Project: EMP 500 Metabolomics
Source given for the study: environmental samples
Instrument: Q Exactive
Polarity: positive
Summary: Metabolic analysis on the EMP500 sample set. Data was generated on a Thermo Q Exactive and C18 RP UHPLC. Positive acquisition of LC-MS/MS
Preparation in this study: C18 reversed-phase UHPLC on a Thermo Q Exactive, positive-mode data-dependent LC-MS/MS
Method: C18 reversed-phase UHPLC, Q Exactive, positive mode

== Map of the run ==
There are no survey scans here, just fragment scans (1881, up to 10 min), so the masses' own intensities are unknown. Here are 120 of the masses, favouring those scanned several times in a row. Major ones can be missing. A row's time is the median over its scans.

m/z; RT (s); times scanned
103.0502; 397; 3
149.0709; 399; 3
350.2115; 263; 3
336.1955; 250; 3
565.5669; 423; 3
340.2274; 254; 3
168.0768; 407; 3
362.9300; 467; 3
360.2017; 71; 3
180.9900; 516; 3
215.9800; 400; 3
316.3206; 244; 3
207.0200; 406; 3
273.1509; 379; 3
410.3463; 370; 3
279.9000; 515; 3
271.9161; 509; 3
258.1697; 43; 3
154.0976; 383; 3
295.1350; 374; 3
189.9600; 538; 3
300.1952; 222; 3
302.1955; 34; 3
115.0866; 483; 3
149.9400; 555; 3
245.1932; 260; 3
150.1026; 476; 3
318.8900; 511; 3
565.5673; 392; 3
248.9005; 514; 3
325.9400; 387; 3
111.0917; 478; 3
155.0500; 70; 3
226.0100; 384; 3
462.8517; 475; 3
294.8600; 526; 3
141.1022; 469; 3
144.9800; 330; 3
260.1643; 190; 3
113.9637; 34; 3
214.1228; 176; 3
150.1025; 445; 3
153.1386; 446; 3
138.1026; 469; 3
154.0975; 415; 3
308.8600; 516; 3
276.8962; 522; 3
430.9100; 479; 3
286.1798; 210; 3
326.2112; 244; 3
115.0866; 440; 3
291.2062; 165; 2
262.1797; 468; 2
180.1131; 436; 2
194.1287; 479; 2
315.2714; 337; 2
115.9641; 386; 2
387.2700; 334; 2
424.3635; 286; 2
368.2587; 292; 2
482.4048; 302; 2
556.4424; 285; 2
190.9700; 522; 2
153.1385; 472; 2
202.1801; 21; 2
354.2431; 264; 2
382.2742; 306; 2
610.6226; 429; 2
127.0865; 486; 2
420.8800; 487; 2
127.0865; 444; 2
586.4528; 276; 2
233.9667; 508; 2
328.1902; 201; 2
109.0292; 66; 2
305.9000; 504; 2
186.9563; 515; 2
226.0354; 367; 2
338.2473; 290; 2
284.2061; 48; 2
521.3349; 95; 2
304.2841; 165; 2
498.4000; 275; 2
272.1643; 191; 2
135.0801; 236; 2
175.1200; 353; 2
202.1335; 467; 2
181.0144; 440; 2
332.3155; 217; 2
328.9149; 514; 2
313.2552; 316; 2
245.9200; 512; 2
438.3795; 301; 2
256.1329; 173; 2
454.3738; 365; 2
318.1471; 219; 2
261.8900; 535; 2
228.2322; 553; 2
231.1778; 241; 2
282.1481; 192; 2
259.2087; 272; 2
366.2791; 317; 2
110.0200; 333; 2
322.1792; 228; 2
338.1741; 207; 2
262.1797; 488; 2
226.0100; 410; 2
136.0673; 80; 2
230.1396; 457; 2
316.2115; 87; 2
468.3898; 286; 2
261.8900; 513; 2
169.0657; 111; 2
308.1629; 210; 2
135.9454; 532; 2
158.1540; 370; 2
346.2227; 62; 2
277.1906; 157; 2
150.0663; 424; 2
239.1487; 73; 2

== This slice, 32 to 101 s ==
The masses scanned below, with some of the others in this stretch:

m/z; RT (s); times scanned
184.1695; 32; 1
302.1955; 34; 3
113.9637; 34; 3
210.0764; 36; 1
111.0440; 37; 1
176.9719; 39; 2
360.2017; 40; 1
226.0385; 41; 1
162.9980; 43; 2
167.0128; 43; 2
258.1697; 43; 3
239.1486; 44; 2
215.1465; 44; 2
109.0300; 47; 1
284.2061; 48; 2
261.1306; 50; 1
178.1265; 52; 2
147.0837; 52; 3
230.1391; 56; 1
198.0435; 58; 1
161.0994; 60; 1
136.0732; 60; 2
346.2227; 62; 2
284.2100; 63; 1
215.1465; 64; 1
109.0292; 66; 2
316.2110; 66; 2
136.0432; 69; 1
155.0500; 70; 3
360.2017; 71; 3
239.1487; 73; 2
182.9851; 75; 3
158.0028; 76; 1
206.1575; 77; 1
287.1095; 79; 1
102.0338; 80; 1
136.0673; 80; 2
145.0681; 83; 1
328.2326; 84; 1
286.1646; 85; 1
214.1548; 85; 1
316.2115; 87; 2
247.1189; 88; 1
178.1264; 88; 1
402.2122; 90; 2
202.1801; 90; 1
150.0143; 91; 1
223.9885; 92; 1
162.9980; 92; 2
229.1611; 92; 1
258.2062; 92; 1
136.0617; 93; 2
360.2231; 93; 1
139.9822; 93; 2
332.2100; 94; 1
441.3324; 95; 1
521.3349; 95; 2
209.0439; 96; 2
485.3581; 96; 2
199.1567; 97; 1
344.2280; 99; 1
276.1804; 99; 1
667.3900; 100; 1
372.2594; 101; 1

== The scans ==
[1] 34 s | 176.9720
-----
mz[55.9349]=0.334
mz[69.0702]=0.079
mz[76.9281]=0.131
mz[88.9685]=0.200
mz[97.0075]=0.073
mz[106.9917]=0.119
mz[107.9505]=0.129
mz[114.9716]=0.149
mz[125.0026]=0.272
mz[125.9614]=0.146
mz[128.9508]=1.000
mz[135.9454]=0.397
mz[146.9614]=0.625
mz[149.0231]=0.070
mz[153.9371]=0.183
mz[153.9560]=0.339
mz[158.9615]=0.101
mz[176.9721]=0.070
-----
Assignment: Reads as inorganic or metal-containing ion. Estimated probability 0.80.

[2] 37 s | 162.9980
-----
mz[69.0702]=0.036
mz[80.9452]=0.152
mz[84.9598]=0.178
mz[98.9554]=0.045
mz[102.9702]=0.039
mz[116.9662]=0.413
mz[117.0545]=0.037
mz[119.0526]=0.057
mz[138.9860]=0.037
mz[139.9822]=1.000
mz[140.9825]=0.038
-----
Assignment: Reads as inorganic or metal-containing ion. A better scan would help confirm this. Estimated probability 0.78.

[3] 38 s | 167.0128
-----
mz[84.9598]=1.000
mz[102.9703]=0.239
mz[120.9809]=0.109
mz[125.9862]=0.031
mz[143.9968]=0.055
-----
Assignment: Reads as inorganic or metal-containing ion. Estimated probability 0.80.

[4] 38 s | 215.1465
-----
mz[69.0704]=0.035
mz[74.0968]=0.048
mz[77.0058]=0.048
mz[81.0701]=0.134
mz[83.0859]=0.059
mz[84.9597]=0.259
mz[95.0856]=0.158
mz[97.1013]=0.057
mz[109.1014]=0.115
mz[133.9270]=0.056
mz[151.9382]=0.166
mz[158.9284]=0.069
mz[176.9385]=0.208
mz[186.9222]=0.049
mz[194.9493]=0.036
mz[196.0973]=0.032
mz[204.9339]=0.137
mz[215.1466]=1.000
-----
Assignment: Best ion formula, uncertain: C12H23OS+. The call may need more than this one scan.

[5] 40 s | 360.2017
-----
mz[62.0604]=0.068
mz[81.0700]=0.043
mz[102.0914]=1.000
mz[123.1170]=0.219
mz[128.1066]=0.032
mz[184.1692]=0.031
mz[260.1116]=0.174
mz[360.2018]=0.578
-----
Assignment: C17H30NO7+; most likely C17H29NO7 as [M+H]+. No structure assigned. A better scan would help confirm this. Estimated probability 0.81.
Peaks: m/z 62.0604 C2H8NO+; m/z 81.0700 C6H9+; m/z 102.0914 C5H12NO+; m/z 123.1170 C9H15+; m/z 260.1116 C11H18NO6+; m/z 360.2018 C17H30NO7+ precursor
Structure candidates for C17H29NO7 [M+H]+, most likely first: 11% CC1(C)CC(OC(=O)CC(CC(=O)O)C(=O)O)CC(C)(C)N1CCO (in silico); 89% none of these

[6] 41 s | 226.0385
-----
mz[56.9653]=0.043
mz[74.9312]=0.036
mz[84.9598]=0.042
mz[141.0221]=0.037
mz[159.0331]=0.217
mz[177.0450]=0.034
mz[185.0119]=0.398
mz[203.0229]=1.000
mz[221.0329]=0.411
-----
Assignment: Reads as calcium adduct ion (CaC8H12NO4+). Estimated probability 0.88.

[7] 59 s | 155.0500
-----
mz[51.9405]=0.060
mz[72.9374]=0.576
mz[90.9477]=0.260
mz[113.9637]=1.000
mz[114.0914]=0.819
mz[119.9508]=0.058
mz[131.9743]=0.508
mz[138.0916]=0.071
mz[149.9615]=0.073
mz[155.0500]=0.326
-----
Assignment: Composition C6H12NaOS+; not identified further. Another ion of the same compound would help confirm this. Much of the strong signal is not assigned to this ion.

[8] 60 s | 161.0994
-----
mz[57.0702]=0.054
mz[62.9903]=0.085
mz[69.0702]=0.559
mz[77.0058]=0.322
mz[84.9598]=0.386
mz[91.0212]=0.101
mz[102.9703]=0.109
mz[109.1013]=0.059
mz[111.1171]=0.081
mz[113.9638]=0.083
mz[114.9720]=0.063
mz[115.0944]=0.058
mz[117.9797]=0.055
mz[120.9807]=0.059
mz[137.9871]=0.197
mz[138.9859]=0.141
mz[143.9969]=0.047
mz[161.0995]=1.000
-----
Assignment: C8H17OS+; most likely C8H16OS as [M+H]+. No structure assigned. Estimated probability 0.79.
Peaks: m/z 57.0702 C4H9+; m/z 62.9903 CH3OS+ loss of C7H14; m/z 69.0702 C5H9+ loss of C3H8OS; m/z 77.0058 C2H5OS+ loss of C6H12; m/z 91.0212 C3H7OS+ loss of C5H10; m/z 109.1013 C8H13+; m/z 111.1171 C8H15+ loss of H2OS; m/z 161.0995 C8H17OS+ precursor
Structure candidates for C8H16OS [M+H]+, most likely first: 42% 1-sulfinyloctane, CCCCCCCC=S=O; 58% none of these

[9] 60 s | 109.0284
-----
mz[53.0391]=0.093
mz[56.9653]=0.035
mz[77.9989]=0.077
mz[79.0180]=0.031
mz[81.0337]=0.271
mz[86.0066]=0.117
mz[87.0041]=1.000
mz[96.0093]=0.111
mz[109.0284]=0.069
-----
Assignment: Composition C6H5O2+; not identified further. Much of the strong signal is not assigned to this ion.

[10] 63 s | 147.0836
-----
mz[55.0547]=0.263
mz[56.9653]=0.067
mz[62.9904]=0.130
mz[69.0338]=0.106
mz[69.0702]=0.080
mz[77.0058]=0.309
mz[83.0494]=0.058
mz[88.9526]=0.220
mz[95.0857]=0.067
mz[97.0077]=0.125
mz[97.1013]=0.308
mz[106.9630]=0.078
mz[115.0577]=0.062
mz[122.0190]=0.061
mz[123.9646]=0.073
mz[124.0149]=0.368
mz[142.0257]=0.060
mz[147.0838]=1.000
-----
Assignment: C7H15OS+; most likely C7H14OS as [M+H]+. No structure assigned. Estimated probability 0.81.
Peaks: m/z 55.0547 C4H7+ loss of C3H8OS; m/z 62.9904 CH3OS+ loss of C6H12; m/z 69.0338 C4H5O+; m/z 69.0702 C5H9+ loss of C2H6OS; m/z 77.0058 C2H5OS+ loss of C5H10; m/z 83.0494 C5H7O+; m/z 95.0857 C7H11+; m/z 97.1013 C7H13+ loss of H2OS; m/z 115.0577 C6H11S+ loss of CH4O; m/z 147.0838 C7H15OS+ precursor

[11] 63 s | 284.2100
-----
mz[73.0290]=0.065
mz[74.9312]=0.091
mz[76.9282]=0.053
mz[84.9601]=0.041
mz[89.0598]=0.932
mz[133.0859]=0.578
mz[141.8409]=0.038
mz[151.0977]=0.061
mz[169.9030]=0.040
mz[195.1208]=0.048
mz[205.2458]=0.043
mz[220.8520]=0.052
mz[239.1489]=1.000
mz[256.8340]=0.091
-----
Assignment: Low-mass fragments fit 73.0290 C3H5O2+. No confident formula. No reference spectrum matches.

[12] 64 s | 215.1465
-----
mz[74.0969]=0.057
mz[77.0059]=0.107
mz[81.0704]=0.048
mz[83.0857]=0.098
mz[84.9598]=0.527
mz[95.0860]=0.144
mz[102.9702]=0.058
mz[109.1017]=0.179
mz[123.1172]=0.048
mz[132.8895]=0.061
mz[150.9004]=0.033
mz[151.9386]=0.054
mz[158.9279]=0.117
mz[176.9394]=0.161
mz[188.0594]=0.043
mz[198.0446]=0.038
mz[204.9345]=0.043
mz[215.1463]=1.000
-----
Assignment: Best ion formula, uncertain: C12H23OS+. The call may need more than this one scan.

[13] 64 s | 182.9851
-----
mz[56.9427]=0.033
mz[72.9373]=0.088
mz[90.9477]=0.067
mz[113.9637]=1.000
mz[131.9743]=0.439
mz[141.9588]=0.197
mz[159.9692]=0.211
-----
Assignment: Reads as inorganic or metal-containing ion. Estimated probability 0.80.

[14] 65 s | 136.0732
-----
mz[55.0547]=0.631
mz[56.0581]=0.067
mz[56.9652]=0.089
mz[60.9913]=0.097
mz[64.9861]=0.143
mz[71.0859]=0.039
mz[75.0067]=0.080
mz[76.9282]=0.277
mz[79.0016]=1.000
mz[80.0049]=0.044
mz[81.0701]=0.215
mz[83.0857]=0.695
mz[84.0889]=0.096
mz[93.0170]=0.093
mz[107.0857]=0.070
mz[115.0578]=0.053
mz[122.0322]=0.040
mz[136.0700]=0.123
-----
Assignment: Composition C6H11NNaO+; not identified further. Another ion of the same compound would help confirm this. Estimated probability 0.98.
Peaks: m/z 55.0547 C4H7+ loss of C2H4NNaO; m/z 81.0701 C6H9+ loss of H2NNaO; m/z 83.0857 C6H11+ loss of NNaO

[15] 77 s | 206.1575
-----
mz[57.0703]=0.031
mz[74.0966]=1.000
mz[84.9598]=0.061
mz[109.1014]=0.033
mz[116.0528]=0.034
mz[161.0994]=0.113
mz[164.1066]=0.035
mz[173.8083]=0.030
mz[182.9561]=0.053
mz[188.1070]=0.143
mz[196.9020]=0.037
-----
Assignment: Best ion formula, uncertain: C10H24NOS+. Another ion of the same compound would help confirm this. Estimated probability 0.86.
Peaks: m/z 161.0994 C8H17OS+ loss of C2H7N

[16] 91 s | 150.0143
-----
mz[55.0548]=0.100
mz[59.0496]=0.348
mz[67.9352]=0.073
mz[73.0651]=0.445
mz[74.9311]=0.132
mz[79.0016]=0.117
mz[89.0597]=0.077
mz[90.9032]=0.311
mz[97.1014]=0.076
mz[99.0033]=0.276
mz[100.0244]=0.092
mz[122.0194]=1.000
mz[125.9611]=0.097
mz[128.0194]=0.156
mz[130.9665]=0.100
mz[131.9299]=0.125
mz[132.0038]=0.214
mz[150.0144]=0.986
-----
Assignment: Mass differences fit H2O to 132.0038, CO to 122.0194. No confident formula. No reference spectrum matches.

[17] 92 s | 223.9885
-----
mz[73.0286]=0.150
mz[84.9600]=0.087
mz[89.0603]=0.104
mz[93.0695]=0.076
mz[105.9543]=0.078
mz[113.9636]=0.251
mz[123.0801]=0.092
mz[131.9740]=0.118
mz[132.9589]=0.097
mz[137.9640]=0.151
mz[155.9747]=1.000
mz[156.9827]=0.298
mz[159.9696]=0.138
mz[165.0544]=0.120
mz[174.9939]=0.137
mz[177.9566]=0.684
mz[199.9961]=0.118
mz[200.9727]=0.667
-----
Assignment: Reads as inorganic or metal-containing ion. Estimated probability 0.80.

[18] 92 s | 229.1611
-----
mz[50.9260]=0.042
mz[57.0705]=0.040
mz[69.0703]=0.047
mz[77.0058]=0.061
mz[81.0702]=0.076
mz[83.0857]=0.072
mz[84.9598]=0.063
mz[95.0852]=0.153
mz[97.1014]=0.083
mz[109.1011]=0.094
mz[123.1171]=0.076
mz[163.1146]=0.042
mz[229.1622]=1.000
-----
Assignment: C13H25OS+; most likely C13H24OS as [M+H]+. No structure assigned. Estimated probability 0.84.
Peaks: m/z 57.0705 C4H9+; m/z 69.0703 C5H9+; m/z 77.0058 C2H5OS+; m/z 81.0702 C6H9+; m/z 83.0857 C6H11+; m/z 95.0852 C7H11+; m/z 97.1014 C7H13+; m/z 109.1011 C8H13+; m/z 123.1171 C9H15+; m/z 163.1146 C8H19OS+ loss of C5H6; m/z 229.1622 C13H25OS+ precursor

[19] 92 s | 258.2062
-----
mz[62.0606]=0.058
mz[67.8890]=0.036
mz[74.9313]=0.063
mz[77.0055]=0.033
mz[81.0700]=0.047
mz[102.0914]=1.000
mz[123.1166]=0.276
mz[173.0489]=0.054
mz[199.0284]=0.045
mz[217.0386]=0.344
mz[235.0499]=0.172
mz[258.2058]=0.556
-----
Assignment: Composition C14H28NO3+; not identified further. A better scan would help confirm this. Estimated probability 0.93.
Peaks: m/z 62.0606 C2H8NO+; m/z 81.0700 C6H9+; m/z 102.0914 C5H12NO+; m/z 123.1166 C9H15+; m/z 258.2058 C14H28NO3+ precursor

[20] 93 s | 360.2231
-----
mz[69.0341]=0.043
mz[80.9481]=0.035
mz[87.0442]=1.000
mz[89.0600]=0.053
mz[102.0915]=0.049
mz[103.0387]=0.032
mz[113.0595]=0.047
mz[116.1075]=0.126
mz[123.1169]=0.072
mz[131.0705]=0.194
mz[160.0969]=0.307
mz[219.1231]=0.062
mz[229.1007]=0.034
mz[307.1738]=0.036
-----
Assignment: Best ion formula, uncertain: C14H34NO9+. Another ion of the same compound would help confirm this. Estimated probability 0.81.
Peaks: m/z 69.0341 C4H5O+; m/z 87.0442 C4H7O2+; m/z 89.0600 C4H9O2+; m/z 102.0915 C5H12NO+; m/z 113.0595 C6H9O2+; m/z 116.1075 C6H14NO+; m/z 123.1169 C9H15+; m/z 131.0705 C6H11O3+; m/z 160.0969 C7H14NO3+

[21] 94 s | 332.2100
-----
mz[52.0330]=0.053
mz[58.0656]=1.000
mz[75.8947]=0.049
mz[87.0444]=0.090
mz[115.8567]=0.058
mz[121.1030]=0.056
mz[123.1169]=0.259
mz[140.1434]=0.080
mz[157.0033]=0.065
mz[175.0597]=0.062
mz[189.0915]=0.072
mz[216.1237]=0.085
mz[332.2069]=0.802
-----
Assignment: Low-mass fragments fit 140.1434 C9H18N+, 123.1169 C9H15+, 87.0444 C4H7O2+, 58.0656 C3H8N+. No confident formula. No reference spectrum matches.

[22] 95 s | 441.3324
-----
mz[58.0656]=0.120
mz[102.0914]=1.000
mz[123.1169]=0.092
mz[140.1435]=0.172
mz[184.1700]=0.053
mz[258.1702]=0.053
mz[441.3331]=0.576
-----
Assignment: C24H45N2O5+; most likely C24H44N2O5 as [M+H]+. No structure assigned. Estimated probability 0.90. Class: Piperidines.
Peaks: m/z 58.0656 C3H8N+; m/z 102.0914 C5H12NO+; m/z 123.1169 C9H15+; m/z 140.1435 C9H18N+; m/z 184.1700 C11H22NO+; m/z 258.1702 C13H24NO4+; m/z 441.3331 C24H45N2O5+ precursor
Structure candidates for C24H44N2O5 [M+H]+, most likely first: 16% CC1(C)CC(OC(=O)CCC(=O)OC2CC(C)(C)N(CCO)C(C)(C)C2)CC(C)(C)N1 (in silico); 84% none of these

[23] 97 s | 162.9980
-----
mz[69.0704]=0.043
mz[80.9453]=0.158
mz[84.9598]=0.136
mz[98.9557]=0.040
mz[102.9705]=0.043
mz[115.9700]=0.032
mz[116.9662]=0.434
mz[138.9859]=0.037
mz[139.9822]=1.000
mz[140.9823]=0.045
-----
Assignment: Reads as inorganic or metal-containing ion. Estimated probability 0.80.

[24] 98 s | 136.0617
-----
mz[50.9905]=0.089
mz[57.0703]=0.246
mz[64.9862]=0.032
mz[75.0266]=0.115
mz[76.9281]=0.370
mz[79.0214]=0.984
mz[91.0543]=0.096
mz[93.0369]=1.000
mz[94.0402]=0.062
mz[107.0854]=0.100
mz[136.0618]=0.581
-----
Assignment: Best ion formula, uncertain: C5H6N5+. Much of the strong signal is not assigned to this ion.

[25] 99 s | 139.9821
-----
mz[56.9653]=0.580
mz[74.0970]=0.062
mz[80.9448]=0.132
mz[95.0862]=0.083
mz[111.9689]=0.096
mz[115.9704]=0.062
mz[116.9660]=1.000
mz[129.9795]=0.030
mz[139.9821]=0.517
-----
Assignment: Reads as inorganic or metal-containing ion. Estimated probability 0.80.

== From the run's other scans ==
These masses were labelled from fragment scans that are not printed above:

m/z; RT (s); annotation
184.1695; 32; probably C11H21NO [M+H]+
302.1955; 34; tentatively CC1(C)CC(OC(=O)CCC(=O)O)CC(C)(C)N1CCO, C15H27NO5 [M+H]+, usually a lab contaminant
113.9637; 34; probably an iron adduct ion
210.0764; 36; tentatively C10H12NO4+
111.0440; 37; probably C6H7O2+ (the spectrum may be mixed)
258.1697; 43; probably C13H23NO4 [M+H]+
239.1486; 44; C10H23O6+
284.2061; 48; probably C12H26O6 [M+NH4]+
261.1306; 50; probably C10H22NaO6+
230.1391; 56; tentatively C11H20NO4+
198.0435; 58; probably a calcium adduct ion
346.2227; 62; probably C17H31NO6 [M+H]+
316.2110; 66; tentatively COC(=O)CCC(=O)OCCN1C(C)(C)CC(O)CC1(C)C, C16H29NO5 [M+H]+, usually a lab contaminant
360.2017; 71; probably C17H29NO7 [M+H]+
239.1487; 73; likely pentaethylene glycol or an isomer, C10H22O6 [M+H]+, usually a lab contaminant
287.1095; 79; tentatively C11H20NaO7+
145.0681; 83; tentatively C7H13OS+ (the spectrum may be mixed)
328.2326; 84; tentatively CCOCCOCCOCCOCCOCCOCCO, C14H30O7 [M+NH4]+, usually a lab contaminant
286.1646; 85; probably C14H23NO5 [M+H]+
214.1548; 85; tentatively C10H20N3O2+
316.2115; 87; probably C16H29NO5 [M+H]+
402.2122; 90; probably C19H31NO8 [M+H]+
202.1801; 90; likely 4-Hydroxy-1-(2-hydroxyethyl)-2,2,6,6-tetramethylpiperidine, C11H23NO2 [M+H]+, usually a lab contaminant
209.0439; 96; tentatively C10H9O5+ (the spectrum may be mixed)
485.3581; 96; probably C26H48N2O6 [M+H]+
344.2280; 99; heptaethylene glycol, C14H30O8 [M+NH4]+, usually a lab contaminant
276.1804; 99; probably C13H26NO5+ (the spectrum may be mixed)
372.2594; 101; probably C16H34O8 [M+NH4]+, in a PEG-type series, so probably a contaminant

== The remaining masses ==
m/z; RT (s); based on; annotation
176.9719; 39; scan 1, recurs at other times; probably an inorganic or metal-containing ion (perhaps background, or a peak's tail)
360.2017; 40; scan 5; probably C17H29NO7 [M+H]+
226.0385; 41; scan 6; probably a calcium adduct ion
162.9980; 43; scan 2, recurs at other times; probably an inorganic or metal-containing ion (perhaps background, or a peak's tail)
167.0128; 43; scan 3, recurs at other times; probably an inorganic or metal-containing ion (perhaps background, or a peak's tail)
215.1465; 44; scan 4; tentatively C12H23OS+
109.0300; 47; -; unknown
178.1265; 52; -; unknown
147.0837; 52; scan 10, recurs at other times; probably C7H14OS [M+H]+ (perhaps background, or a peak's tail)
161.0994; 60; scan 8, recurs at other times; probably C8H16OS [M+H]+ (perhaps background, or a peak's tail)
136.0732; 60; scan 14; probably C6H11NNaO+
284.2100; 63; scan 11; unknown
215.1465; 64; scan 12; tentatively C12H23OS+
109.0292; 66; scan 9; probably C6H5O2+ (the spectrum may be mixed)
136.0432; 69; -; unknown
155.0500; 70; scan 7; probably C6H12NaOS+ (the spectrum may be mixed)
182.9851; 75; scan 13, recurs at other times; probably an inorganic or metal-containing ion (perhaps background, or a peak's tail)
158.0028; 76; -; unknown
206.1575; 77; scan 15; tentatively C10H24NOS+
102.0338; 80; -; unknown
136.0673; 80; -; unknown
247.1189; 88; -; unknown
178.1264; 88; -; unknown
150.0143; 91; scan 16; unknown
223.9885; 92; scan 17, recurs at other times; probably an inorganic or metal-containing ion (perhaps background, or a peak's tail)
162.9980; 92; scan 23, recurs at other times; probably an inorganic or metal-containing ion (perhaps background, or a peak's tail)
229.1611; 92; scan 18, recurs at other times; probably C13H24OS [M+H]+ (perhaps background, or a peak's tail)
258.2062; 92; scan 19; probably C14H28NO3+
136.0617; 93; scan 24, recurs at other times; tentatively C5H6N5+ (the spectrum may be mixed) (perhaps background, or a peak's tail)
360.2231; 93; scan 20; tentatively C14H34NO9+
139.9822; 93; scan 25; probably an inorganic or metal-containing ion
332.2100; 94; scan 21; unknown
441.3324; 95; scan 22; probably C24H44N2O5 [M+H]+
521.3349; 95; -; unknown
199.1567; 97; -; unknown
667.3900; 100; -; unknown